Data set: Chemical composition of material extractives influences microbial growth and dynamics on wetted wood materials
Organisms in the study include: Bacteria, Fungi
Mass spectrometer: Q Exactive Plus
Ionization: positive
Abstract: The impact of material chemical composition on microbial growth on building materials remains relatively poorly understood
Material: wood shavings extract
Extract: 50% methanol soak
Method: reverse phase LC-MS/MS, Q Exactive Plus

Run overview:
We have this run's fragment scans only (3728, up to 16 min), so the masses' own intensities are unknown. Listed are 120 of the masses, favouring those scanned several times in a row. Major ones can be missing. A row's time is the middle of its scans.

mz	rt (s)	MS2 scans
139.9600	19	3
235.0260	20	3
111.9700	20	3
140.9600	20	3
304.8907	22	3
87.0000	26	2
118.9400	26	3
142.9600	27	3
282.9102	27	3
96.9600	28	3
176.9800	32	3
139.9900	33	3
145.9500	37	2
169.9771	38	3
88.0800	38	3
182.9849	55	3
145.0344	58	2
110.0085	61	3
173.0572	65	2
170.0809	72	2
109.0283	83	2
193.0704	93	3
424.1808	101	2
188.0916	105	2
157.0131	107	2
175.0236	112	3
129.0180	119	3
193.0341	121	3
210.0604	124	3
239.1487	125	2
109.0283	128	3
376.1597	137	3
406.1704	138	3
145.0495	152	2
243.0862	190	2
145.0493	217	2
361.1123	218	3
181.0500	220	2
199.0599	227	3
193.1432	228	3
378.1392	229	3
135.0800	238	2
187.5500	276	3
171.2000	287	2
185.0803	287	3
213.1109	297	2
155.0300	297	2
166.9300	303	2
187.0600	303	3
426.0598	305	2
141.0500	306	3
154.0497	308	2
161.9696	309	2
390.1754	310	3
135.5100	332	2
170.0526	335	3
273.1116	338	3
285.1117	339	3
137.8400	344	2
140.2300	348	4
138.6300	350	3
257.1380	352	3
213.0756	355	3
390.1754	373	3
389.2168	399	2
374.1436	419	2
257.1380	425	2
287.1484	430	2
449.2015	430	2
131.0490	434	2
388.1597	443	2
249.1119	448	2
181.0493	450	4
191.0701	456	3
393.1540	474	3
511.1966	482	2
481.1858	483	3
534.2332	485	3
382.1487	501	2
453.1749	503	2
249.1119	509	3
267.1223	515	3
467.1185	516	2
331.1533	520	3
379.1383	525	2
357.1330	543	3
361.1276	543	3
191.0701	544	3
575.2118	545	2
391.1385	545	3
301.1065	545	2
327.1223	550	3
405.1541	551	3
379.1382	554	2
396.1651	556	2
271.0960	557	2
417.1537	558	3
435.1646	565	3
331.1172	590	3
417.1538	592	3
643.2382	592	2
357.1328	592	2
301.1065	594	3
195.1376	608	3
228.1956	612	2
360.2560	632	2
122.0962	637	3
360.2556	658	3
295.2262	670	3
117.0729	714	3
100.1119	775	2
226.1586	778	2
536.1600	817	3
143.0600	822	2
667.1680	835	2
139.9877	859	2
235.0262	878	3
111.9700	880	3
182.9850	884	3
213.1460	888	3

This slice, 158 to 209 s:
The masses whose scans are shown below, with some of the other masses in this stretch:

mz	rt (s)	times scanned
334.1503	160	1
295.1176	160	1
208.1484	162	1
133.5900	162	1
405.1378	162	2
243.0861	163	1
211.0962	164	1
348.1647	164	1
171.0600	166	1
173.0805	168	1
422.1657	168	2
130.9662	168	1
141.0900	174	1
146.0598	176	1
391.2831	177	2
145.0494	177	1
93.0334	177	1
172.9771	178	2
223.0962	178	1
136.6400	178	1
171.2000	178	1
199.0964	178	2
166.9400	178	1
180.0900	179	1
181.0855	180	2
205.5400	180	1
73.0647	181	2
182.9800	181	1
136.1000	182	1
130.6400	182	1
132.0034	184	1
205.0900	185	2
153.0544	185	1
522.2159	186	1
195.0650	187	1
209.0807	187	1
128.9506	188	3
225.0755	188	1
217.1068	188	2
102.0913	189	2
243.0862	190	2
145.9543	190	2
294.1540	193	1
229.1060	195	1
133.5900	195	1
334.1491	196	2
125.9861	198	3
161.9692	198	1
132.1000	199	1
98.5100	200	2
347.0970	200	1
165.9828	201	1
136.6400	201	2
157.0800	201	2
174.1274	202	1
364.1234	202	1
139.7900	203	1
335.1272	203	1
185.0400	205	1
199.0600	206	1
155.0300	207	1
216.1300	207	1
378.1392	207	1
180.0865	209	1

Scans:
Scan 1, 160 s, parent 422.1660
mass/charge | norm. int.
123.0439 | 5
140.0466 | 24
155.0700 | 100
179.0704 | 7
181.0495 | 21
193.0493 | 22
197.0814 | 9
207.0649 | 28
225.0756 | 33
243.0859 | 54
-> Likely formula C17H24O11 ([M+NH4]+, ion C17H28NO11+). Estimated probability 1.00.
Peaks:
- 123.0439 C7H7O2+
- 140.0466 C7H8O3+•
- 155.0700 C8H11O3+
- 179.0704 C10H11O3+
- 181.0495 C9H9O4+
- 193.0493 C10H9O4+
- 197.0814 C10H13O4+
- 207.0649 C11H11O4+
- 225.0756 C11H13O5+
- 243.0859 C11H15O6+

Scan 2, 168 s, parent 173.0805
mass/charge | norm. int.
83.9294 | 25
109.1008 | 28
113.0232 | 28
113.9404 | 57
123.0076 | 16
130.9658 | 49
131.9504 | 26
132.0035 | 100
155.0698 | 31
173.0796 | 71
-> Composition C8H13O4+; not identified further. A better scan would help confirm this. Some main peaks are unassigned, so the spectrum may be mixed.

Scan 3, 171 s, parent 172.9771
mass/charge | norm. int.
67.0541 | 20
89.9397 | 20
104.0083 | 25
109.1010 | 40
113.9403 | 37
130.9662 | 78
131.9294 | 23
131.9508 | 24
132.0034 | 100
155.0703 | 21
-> Reads as iron adduct ion (FeC4H7NO3+). Estimated probability 0.96.

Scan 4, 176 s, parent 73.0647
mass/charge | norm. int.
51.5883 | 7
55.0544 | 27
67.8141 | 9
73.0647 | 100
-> Likely formula C4H8O ([M+H]+, ion C4H9O+). A better scan would help confirm this. Estimated probability 0.79.
Peaks:
- 55.0544 C4H7+ (H2O lost)
- 73.0647 C4H9O+ (precursor)
Structure candidates for C4H8O [M+H]+, most likely first:
- Butanone, CCC(C)=O: 0.35
- 2-methylpropanal, CC(C)C=O: 0.15
- Butanal, CCCC=O: 0.08
- other: 0.42

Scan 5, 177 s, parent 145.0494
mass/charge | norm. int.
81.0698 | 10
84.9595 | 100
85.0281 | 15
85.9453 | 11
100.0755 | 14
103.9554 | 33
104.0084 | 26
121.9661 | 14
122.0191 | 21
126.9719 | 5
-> Best ion formula, uncertain: C6H9O4+. Some main peaks are unassigned, so the spectrum may be mixed.

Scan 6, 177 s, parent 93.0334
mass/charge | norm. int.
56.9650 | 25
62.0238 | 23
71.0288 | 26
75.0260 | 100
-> Best ion formula, uncertain: C6H5O+.

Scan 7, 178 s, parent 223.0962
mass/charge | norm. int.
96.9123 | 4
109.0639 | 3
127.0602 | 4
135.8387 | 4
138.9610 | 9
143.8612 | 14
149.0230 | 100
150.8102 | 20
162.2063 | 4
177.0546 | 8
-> [M+H]+ of C12H14O4; probably Diethyl phthalate, CCOC(=O)c1ccccc1C(=O)OCC or a near isomer. Estimated probability 0.80.
Peaks:
- 149.0230 C8H5O3+ (C4H10O lost)
- 177.0546 C10H9O3+ (C2H6O lost)
Structure candidates for C12H14O4 [M+H]+, most likely first:
- Diethyl phthalate, CCOC(=O)c1ccccc1C(=O)OCC: 0.36
- 3,3-diethoxy-2-benzofuran-1-one, CCOC1(OCC)OC(=O)c2ccccc21: 0.06
- ethyl 2-hydroxy-3-propanoylbenzoate, CCOC(=O)c1cccc(C(=O)CC)c1O: 0.04
- other: 0.54

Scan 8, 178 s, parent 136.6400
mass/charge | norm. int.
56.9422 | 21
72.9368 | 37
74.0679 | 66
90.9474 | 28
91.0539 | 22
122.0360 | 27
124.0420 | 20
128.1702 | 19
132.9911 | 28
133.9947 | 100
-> Unassigned.

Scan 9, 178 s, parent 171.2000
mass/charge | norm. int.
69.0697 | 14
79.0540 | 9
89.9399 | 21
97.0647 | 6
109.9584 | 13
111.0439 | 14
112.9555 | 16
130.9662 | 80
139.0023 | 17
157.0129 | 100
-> No annotation.

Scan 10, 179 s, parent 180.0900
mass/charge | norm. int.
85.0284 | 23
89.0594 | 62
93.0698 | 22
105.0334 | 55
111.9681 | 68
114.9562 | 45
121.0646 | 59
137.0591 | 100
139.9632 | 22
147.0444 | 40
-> No confident match or formula.

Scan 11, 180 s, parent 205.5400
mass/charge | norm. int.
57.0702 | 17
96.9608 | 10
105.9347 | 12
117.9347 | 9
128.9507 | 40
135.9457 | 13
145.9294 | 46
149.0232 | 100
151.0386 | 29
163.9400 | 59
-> Not annotated.

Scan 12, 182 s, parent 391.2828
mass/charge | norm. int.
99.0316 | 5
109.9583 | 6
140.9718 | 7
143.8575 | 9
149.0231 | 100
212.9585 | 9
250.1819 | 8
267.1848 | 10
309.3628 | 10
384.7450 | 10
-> Best ion formula, uncertain: C24H39O4+. Estimated probability 0.63. Class: Benzene and substituted derivatives.
Peaks:
- 149.0231 C8H5O3+

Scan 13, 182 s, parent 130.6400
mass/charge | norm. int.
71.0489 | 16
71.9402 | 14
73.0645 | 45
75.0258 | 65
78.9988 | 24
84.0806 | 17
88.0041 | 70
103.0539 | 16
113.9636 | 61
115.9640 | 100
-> No annotation.

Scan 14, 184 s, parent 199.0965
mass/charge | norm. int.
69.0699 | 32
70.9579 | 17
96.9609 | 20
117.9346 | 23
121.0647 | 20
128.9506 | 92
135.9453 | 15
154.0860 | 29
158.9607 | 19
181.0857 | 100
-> Composition C10H15O4+; not identified further. A better scan would help confirm this. Some main peaks are unassigned, so the spectrum may be mixed.

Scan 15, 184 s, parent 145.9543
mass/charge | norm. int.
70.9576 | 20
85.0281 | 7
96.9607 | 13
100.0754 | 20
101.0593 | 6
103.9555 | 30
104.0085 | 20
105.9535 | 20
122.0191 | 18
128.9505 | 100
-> Likely inorganic or metal-containing ion. Estimated probability 0.80.

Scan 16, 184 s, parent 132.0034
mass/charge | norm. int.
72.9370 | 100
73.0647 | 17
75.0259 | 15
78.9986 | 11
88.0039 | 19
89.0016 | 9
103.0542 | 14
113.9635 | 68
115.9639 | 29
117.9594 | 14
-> Not annotated.

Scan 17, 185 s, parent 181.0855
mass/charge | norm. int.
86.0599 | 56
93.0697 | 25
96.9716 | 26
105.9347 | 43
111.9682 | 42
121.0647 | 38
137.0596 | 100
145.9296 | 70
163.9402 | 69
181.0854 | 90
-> Likely formula C10H12O3 ([M+H]+, ion C10H13O3+). Some main peaks are unassigned, so the spectrum may be mixed.

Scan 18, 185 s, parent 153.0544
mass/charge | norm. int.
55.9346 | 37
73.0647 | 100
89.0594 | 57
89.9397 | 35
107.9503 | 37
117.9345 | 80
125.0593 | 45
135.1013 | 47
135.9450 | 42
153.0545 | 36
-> Likely formula C8H8O3 ([M+H]+, ion C8H9O3+).

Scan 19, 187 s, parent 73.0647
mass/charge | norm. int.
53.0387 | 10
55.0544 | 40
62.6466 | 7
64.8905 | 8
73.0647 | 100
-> Composition C4H9O+; not identified further. Estimated probability 1.00. Class: Organooxygen compounds. May be an in-source fragment.
Peaks:
- 55.0544 C4H7+ (H2O lost)
- 73.0647 C4H9O+ (precursor)

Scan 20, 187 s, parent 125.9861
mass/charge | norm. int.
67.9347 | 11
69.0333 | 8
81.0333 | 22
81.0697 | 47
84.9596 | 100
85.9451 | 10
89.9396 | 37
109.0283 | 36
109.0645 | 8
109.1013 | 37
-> No confident match or formula.

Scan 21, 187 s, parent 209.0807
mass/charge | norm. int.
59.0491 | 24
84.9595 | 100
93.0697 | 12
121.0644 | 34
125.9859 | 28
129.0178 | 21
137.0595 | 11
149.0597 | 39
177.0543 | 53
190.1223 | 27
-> Composition C11H13O4+; not identified further. Estimated probability 1.00.
Peaks:
- 59.0491 C3H7O+
- 93.0697 C7H9+
- 121.0644 C8H9O+ (C3H4O3 lost)
- 129.0178 C5H5O4+ (C6H8 lost)
- 137.0595 C8H9O2+ (C3H4O2 lost)
- 149.0597 C9H9O2+ (C2H4O2 lost)
- 177.0543 C10H9O3+ (CH4O lost)
Structure candidates for C11H12O4 [M+H]+, most likely first:
- Sinapaldehyde, COc1cc(C=CC=O)cc(OC)c1O: 0.19
- Methyl ferulate, COC(=O)C=Cc1ccc(O)c(OC)c1: 0.06
- other: 0.75

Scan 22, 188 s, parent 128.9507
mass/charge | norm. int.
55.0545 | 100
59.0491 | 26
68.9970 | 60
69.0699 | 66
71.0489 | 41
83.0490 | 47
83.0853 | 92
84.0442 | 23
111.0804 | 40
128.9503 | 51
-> Not annotated.

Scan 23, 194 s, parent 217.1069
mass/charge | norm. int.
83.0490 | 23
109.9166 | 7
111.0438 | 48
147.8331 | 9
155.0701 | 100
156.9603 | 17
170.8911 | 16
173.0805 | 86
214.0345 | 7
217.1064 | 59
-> Tentatively Lactone G (AA-DEG), O=C1CCCCC(=O)OCCOCCO1 (C10H16O5, [M+H]+). A better scan would help confirm this. Estimated probability 0.58.
Peaks:
- 83.0490 C5H7O+
- 111.0438 C6H7O2+
- 155.0701 C8H11O3+ (C2H6O2 lost)
- 173.0805 C8H13O4+ (C2H4O lost)
- 217.1064 C10H17O5+ (precursor)
Structure candidates for C10H16O5 [M+H]+, most likely first:
- Lactone G (AA-DEG), O=C1CCCCC(=O)OCCOCCO1: 0.58
- other: 0.42

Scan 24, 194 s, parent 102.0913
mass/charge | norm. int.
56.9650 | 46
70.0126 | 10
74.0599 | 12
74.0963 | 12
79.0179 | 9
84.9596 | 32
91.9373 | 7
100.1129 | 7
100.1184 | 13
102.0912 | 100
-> Composition C5H12NO+; not identified further.

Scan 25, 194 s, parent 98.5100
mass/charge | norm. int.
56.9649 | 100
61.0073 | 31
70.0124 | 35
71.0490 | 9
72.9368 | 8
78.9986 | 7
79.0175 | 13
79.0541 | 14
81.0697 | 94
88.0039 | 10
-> Unassigned.

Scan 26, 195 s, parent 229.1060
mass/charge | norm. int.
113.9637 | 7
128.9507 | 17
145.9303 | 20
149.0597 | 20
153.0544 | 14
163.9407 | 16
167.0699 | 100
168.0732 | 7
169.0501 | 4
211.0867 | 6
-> Best ion formula, uncertain: C11H17O5+. This ion alone may not settle the call. Estimated probability 0.53.
Peaks:
- 149.0597 C9H9O2+
- 153.0544 C8H9O3+ (C3H8O2 lost)
- 167.0699 C9H11O3+ (C2H6O2 lost)
- 169.0501 C8H9O4+ (C3H8O lost)

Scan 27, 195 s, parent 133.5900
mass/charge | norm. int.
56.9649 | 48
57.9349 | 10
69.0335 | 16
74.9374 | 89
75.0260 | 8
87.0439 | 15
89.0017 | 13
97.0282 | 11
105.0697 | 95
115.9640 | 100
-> Likely inorganic or metal-containing ion. Estimated probability 0.80.

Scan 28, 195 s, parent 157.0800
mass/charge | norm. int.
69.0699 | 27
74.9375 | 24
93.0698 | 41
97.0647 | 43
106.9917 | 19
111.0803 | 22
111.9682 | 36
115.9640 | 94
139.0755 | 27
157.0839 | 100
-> Small ions: 93.0698 C7H9+, 69.0699 C5H9+.

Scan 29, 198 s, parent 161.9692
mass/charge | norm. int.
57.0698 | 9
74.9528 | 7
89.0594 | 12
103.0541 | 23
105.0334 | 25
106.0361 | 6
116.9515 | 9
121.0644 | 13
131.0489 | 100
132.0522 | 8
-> Not annotated.

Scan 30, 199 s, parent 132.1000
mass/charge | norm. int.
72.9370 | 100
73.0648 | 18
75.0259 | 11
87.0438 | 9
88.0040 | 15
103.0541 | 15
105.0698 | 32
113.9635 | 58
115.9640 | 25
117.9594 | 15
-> Small ions: 87.0438 C4H7O2+, 73.0648 C4H9O+.

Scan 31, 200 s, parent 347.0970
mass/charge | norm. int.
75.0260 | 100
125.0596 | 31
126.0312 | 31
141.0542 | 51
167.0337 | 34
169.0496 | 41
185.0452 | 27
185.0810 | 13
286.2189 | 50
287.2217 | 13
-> Composition C14H19O10+; not identified further. This ion alone may not settle the call. Estimated probability 0.95.
Peaks:
- 125.0596 C7H9O2+
- 126.0312 C6H6O3+•
- 141.0542 C7H9O3+
- 167.0337 C8H7O4+
- 169.0496 C8H9O4+
- 185.0452 C8H9O5+
- 185.0810 C9H13O4+

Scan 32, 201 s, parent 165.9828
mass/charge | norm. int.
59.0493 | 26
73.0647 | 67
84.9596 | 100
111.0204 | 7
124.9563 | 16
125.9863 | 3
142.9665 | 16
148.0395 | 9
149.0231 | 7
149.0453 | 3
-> Likely inorganic or metal-containing ion. Estimated probability 0.80.

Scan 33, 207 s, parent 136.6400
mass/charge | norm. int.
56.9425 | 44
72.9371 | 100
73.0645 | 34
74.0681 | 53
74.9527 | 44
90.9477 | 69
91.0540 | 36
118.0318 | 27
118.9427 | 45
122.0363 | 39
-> Unknown.

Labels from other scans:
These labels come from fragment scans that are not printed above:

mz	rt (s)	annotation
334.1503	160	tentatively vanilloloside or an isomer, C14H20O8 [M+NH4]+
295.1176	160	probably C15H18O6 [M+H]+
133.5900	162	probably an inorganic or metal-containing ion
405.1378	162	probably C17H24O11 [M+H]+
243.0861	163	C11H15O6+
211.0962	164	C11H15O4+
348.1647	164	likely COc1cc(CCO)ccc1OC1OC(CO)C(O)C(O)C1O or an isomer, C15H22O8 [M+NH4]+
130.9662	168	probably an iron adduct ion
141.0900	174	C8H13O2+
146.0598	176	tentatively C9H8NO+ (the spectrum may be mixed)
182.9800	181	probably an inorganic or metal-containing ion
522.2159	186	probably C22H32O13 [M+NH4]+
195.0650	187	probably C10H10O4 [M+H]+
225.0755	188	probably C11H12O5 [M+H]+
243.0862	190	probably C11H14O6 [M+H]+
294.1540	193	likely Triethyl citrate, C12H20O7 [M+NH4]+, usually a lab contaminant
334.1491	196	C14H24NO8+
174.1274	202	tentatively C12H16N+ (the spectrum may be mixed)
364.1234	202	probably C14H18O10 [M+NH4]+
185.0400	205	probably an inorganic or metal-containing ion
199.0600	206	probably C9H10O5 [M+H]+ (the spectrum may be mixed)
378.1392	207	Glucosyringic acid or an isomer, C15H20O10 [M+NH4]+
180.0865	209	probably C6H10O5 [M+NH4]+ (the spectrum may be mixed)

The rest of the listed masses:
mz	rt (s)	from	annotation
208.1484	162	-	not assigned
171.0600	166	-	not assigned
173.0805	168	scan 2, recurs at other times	probably C8H13O4+ (the spectrum may be mixed) (perhaps background, or a peak's tail)
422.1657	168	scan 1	probably C17H24O11 [M+NH4]+
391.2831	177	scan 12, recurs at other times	tentatively C24H39O4+ (perhaps background, or a peak's tail)
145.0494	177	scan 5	tentatively C6H9O4+ (the spectrum may be mixed)
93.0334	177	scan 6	tentatively C6H5O+
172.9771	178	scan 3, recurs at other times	probably an iron adduct ion (perhaps background, or a peak's tail)
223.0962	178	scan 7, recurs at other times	likely Diethyl phthalate or an isomer, C12H14O4 [M+H]+, usually a lab contaminant (perhaps background, or a peak's tail)
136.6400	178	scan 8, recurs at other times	not assigned (perhaps background, or a peak's tail)
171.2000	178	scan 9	not assigned
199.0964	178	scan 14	probably C10H15O4+ (the spectrum may be mixed)
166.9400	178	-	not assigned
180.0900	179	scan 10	not assigned
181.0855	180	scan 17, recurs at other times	probably C10H12O3 [M+H]+ (the spectrum may be mixed) (perhaps background, or a peak's tail)
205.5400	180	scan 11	not assigned
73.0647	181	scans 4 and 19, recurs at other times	probably C4H8O [M+H]+ (perhaps background, or a peak's tail)
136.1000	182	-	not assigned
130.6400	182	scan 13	not assigned
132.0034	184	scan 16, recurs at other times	not assigned (perhaps background, or a peak's tail)
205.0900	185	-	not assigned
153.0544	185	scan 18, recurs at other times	probably C8H8O3 [M+H]+ (perhaps background, or a peak's tail)
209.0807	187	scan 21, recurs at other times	C11H13O4+ (perhaps background, or a peak's tail)
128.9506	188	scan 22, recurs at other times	not assigned (perhaps background, or a peak's tail)
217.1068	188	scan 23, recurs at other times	tentatively Lactone G (AA-DEG), C10H16O5 [M+H]+, usually a lab contaminant (perhaps background, or a peak's tail)
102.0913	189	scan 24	probably C5H12NO+
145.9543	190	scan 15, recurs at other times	probably an inorganic or metal-containing ion (perhaps background, or a peak's tail)
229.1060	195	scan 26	tentatively C11H17O5+
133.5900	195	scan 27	probably an inorganic or metal-containing ion
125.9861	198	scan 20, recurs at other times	not assigned (perhaps background, or a peak's tail)
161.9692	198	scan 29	not assigned
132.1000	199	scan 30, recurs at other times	not assigned (perhaps background, or a peak's tail)
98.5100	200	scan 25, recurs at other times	not assigned (perhaps background, or a peak's tail)
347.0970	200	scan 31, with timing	probably [M+H]+ of the molecule that gives 364.1234 (C14H18O10)
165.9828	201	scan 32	probably an inorganic or metal-containing ion
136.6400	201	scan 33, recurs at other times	not assigned (perhaps background, or a peak's tail)
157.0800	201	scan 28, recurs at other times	not assigned (perhaps background, or a peak's tail)
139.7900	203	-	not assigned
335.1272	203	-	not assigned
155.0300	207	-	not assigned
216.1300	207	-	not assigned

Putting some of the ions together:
- At 202 s, 2 masses probably come from one molecule, C14H18O10: 364.1234 [M+NH4]+ and 347.0970 [M+H]+.